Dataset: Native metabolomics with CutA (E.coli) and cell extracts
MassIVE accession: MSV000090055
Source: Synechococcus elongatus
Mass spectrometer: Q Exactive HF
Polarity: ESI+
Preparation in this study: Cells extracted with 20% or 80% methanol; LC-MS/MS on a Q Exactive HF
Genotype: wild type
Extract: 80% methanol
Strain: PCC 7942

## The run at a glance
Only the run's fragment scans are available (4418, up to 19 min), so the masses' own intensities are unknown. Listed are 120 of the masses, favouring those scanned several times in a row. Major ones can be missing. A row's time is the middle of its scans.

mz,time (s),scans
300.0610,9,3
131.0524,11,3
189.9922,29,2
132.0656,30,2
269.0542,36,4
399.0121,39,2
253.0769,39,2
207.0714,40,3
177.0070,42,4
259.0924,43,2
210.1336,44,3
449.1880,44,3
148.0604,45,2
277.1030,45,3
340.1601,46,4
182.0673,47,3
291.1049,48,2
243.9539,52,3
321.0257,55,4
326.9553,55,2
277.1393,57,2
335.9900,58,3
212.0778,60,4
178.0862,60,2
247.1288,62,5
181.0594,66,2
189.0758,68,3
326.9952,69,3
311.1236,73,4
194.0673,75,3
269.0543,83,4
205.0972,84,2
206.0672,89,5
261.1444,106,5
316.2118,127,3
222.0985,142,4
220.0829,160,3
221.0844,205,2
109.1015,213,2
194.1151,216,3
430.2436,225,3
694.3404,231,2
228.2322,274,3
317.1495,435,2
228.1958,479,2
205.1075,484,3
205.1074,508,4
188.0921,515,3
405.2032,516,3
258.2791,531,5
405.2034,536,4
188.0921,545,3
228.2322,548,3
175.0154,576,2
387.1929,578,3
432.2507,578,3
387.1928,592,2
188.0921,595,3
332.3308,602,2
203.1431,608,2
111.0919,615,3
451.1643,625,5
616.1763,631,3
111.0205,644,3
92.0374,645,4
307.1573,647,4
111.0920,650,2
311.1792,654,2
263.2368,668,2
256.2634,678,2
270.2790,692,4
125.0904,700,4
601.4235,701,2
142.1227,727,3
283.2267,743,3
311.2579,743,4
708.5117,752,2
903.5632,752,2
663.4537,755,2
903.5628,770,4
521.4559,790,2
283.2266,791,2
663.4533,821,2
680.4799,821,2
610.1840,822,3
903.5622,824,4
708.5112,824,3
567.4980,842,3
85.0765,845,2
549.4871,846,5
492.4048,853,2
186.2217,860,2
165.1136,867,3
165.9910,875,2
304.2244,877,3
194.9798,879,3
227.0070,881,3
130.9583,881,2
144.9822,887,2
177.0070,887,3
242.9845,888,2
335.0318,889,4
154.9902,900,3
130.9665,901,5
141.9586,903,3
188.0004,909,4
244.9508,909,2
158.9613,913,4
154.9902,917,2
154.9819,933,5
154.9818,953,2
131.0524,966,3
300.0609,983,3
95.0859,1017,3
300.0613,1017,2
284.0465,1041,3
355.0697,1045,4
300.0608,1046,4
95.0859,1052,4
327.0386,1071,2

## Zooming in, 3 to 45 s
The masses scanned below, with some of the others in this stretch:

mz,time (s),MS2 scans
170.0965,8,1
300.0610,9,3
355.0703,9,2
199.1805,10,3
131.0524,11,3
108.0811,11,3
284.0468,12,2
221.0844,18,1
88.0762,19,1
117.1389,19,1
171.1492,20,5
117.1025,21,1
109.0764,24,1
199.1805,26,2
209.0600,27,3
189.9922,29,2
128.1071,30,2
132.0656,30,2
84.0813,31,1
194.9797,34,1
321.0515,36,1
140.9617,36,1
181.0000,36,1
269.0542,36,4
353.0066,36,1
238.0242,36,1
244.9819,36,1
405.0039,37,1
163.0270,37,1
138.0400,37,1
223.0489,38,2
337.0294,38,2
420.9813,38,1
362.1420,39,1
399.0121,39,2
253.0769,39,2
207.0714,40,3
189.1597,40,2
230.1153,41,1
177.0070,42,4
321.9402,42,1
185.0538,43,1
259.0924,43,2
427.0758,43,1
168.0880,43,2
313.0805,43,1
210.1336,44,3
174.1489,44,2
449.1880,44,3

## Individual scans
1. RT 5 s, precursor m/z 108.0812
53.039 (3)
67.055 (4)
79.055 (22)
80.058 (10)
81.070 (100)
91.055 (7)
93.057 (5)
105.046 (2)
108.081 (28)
Composition C7H10N+; not identified further. (p = 0.99)

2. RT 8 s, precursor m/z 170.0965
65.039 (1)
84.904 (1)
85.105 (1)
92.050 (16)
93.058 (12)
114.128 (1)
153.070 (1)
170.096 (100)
Assigned product ions: 153.070 C12H9+, 92.050 C6H6N+, 65.039 C5H5+. Composition C12H12N+; not identified further. (p = 1.00) Likely class: Benzene and substituted derivatives.

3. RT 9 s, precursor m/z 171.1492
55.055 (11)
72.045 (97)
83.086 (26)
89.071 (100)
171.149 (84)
C9H19N2O+; most likely C9H18N2O as [M+H]+. No structure assigned. (p = 0.91).
Structure candidates for C9H18N2O [M+H]+, most likely first: 3-Cyclohexyl-1,1-dimethylurea, CN(C)C(=O)NC1CCCCC1 28%; not listed 72%

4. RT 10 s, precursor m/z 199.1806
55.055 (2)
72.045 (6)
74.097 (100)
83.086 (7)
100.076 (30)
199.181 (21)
C11H23N2O+; most likely C11H22N2O as [M+H]+. No structure assigned. (p = 0.96).
Structure candidates for C11H22N2O [M+H]+, most likely first: 3-cyclohexyl-1,1-diethylurea, CCN(CC)C(=O)NC1CCCCC1 20%; not listed 80%

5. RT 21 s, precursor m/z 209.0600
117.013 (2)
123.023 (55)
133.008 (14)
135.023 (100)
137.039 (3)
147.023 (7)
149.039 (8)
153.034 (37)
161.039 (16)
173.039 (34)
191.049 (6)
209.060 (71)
Formula only (level 4): ion C14H9O2+; adduct uncertain.

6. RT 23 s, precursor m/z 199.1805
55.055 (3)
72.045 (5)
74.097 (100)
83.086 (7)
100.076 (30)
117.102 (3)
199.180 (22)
C11H23N2O+; most likely C11H22N2O as [M+H]+. No structure assigned. (p = 0.96).
Structure candidates for C11H22N2O [M+H]+, most likely first: 3-cyclohexyl-1,1-diethylurea, CCN(CC)C(=O)NC1CCCCC1 20%; not listed 80%

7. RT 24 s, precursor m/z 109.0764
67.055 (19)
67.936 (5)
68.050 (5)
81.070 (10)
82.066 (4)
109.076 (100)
C6H9N2+; most likely C6H8N2 as [M+H]+. No structure assigned. (p = 0.99) Likely class: Diazines.

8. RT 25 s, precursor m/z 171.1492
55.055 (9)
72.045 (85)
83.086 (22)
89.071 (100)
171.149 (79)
Peaks explained: 89.071 C3H9N2O+, 83.086 C6H11+, 72.045 C3H6NO+, 55.055 C4H7+. C9H19N2O+; most likely C9H18N2O as [M+H]+. No structure assigned. (p = 0.91).
Structure candidates for C9H18N2O [M+H]+, most likely first: 3-Cyclohexyl-1,1-dimethylurea, CN(C)C(=O)NC1CCCCC1 28%; not listed 72%

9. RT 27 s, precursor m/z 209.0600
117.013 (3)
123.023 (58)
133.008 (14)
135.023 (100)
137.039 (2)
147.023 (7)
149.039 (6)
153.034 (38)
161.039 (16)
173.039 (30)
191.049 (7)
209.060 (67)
Formula only (level 4): ion C14H9O2+; adduct uncertain.

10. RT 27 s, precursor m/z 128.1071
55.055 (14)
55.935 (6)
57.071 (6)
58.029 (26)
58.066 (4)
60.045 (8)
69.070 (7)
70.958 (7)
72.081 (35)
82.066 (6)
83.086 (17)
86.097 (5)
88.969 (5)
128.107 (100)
Peaks explained: 83.086 C6H11+, 72.081 C4H10N+, 58.029 C2H4NO+, 55.055 C4H7+. Composition C7H14NO+; not identified further. (p = 0.97)

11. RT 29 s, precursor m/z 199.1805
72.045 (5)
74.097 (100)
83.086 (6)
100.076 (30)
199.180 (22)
C11H23N2O+; most likely C11H22N2O as [M+H]+. No structure assigned. (p = 0.96). Likely class: Organic carbonic acids and derivatives.
Structure candidates for C11H22N2O [M+H]+, most likely first: 3-cyclohexyl-1,1-diethylurea, CCN(CC)C(=O)NC1CCCCC1 20%; not listed 80%

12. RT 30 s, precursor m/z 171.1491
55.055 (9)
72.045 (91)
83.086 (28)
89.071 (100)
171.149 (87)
Fragment formulas: 89.071 C3H9N2O+, 83.086 C6H11+, 72.045 C3H6NO+. C9H19N2O+; most likely C9H18N2O as [M+H]+. No structure assigned. (p = 0.91).
Structure candidates for C9H18N2O [M+H]+, most likely first: 3-Cyclohexyl-1,1-dimethylurea, CN(C)C(=O)NC1CCCCC1 28%; not listed 72%

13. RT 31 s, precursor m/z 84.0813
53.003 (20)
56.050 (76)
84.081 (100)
Composition C5H10N+; not identified further. (p = 0.91).
Structure candidates for C5H9N [M+H]+, most likely first: Pentanenitrile, CCCCC#N 16%; 2-methyl-3-methylideneazetidine, C=C1CNC1C 4%; not listed 80%

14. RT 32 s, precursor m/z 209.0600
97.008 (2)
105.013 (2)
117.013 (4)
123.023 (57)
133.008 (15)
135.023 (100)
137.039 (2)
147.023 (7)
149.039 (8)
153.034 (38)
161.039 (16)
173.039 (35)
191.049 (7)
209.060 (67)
Precursor ion composition C14H9O2+; no structure assigned.

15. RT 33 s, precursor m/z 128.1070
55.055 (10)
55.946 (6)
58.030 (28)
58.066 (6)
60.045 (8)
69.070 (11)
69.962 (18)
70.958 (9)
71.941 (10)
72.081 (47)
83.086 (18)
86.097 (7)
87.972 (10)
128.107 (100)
Peaks explained: 83.086 C6H11+, 72.081 C4H10N+, 69.070 C5H9+, 60.045 C2H6NO+, 58.030 C2H4NO+, 55.055 C4H7+. Composition C7H14NO+; not identified further. (p = 0.97)

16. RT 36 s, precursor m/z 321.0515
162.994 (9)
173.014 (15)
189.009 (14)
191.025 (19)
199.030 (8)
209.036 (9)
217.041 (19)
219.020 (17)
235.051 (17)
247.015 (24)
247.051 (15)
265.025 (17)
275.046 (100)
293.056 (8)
Mass differences fit CH2O2 to 275.046, C2H2O3 to 247.051, C3H2O3 to 235.051, C5H8O4 to 189.009. Tentative formulas, best first: C12H14N2NaO5S+, score 0.10. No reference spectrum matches.

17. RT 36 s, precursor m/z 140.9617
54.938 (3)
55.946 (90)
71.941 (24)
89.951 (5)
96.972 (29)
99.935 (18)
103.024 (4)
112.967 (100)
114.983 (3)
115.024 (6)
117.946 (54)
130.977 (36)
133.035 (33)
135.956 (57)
Reads as inorganic or metal-containing ion. (p = 0.80)

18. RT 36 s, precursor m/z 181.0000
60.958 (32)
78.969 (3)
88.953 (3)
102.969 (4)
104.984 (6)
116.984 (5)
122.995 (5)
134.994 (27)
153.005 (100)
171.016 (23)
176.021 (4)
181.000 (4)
Mass differences fit CO to 153.005, CH2O2 to 134.994. No confident formula. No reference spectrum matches.

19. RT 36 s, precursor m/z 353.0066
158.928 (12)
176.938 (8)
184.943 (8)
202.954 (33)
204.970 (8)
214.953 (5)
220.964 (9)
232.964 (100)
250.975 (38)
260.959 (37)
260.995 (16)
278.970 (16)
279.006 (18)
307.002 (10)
Reads as inorganic or metal-containing ion. (p = 0.65)

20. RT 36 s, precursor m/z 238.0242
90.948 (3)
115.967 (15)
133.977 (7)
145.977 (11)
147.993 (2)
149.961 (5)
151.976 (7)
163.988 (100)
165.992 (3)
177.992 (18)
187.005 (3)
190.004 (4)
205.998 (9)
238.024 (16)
Reads as inorganic or metal-containing ion. (p = 0.65)

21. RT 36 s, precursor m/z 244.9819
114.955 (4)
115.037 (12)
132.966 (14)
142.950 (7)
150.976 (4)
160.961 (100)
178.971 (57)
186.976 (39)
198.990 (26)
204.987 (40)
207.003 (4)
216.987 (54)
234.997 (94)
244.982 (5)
Reads as inorganic or metal-containing ion. (p = 0.80)

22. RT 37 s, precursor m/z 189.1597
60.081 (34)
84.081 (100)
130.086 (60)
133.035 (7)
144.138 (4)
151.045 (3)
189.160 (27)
Assigned product ions: 130.086 C6H12NO2+, 84.081 C5H10N+. Composition C9H21N2O2+; not identified further. (p = 1.00) Likely class: Carboxylic acids and derivatives.

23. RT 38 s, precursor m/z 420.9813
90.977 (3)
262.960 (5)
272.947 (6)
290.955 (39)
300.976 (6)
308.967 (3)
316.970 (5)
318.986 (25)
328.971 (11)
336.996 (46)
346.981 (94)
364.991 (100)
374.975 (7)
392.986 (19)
Reads as inorganic or metal-containing ion. (p = 0.65)

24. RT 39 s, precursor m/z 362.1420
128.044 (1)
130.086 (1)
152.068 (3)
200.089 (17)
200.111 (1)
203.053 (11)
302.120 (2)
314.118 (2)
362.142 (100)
Assigned product ions: 203.053 C6H12NaO6+, 200.089 C7H15NNaO4+, 152.068 C6H11NNaO2+, 130.086 C6H12NO2+. C13H25NNaO9+; most likely C13H25NO9 as [M+Na]+. No structure assigned. (p = 0.96)

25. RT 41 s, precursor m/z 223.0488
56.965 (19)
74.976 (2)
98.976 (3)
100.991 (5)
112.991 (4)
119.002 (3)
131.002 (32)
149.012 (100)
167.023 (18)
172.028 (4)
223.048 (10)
Reads as calcium adduct ion (CaC6H15O6+). (p = 0.86)

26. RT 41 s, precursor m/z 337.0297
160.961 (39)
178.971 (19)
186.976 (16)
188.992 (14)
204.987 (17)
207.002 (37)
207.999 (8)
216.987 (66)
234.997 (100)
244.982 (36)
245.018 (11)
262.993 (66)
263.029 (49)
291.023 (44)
Reads as metal adduct ion. (p = 0.52)

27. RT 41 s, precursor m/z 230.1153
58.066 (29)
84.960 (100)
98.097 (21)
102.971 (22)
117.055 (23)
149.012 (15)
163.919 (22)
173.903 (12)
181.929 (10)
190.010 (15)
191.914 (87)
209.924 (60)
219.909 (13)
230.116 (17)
Best ion formula, uncertain: C9H21KNO3+. This ion alone may not settle the call. Some main peaks are unassigned, so the spectrum may be mixed.

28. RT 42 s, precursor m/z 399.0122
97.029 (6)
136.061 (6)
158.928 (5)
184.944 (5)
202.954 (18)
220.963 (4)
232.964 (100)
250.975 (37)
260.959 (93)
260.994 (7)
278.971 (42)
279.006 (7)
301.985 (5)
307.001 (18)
Reads as inorganic or metal-containing ion. (p = 0.80)

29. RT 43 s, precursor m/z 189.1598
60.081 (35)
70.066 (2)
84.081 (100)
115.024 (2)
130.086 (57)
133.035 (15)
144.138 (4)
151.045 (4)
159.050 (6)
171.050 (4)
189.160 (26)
Peaks explained: 130.086 C6H12NO2+, 84.081 C5H10N+, 60.081 C3H10N+. Composition C9H21N2O2+; not identified further. (p = 1.00) Likely class: Carboxylic acids and derivatives.

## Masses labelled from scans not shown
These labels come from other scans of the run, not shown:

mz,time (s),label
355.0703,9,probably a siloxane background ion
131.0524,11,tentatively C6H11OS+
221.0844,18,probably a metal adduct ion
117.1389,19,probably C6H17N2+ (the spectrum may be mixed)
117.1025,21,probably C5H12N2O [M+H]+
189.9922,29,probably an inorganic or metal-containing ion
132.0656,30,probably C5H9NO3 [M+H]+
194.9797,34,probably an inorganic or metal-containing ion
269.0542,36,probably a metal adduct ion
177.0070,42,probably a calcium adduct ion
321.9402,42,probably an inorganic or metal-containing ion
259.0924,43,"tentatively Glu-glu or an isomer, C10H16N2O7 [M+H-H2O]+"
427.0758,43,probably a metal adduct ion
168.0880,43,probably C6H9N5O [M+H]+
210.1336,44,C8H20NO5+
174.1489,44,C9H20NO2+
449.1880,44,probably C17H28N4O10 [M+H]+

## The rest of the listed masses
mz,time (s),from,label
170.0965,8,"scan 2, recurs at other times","C12H12N+ (perhaps background, or a peak's tail)"
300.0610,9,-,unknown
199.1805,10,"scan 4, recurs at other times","probably C11H22N2O [M+H]+ (perhaps background, or a peak's tail)"
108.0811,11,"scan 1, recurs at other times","C7H10N+ (perhaps background, or a peak's tail)"
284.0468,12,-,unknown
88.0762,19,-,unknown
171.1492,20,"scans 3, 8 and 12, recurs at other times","probably C9H18N2O [M+H]+ (perhaps background, or a peak's tail)"
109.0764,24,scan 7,probably C6H8N2 [M+H]+
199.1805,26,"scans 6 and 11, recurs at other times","probably C11H22N2O [M+H]+ (perhaps background, or a peak's tail)"
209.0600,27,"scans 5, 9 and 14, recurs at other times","C14H9O2+ (perhaps background, or a peak's tail)"
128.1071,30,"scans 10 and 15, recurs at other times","C7H14NO+ (perhaps background, or a peak's tail)"
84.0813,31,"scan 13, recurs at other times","C5H10N+ (perhaps background, or a peak's tail)"
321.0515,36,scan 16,unknown
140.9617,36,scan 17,probably an inorganic or metal-containing ion
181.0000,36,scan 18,unknown
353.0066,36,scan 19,probably an inorganic or metal-containing ion
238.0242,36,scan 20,probably an inorganic or metal-containing ion
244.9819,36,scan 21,probably an inorganic or metal-containing ion
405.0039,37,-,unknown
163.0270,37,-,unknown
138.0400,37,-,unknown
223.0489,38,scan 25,probably a calcium adduct ion
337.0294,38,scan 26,probably a metal adduct ion
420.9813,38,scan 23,probably an inorganic or metal-containing ion
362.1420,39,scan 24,probably C13H25NO9 [M+Na]+
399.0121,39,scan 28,probably an inorganic or metal-containing ion
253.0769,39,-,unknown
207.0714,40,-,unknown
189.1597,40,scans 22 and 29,C9H21N2O2+
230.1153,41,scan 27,tentatively C9H21KNO3+ (the spectrum may be mixed)
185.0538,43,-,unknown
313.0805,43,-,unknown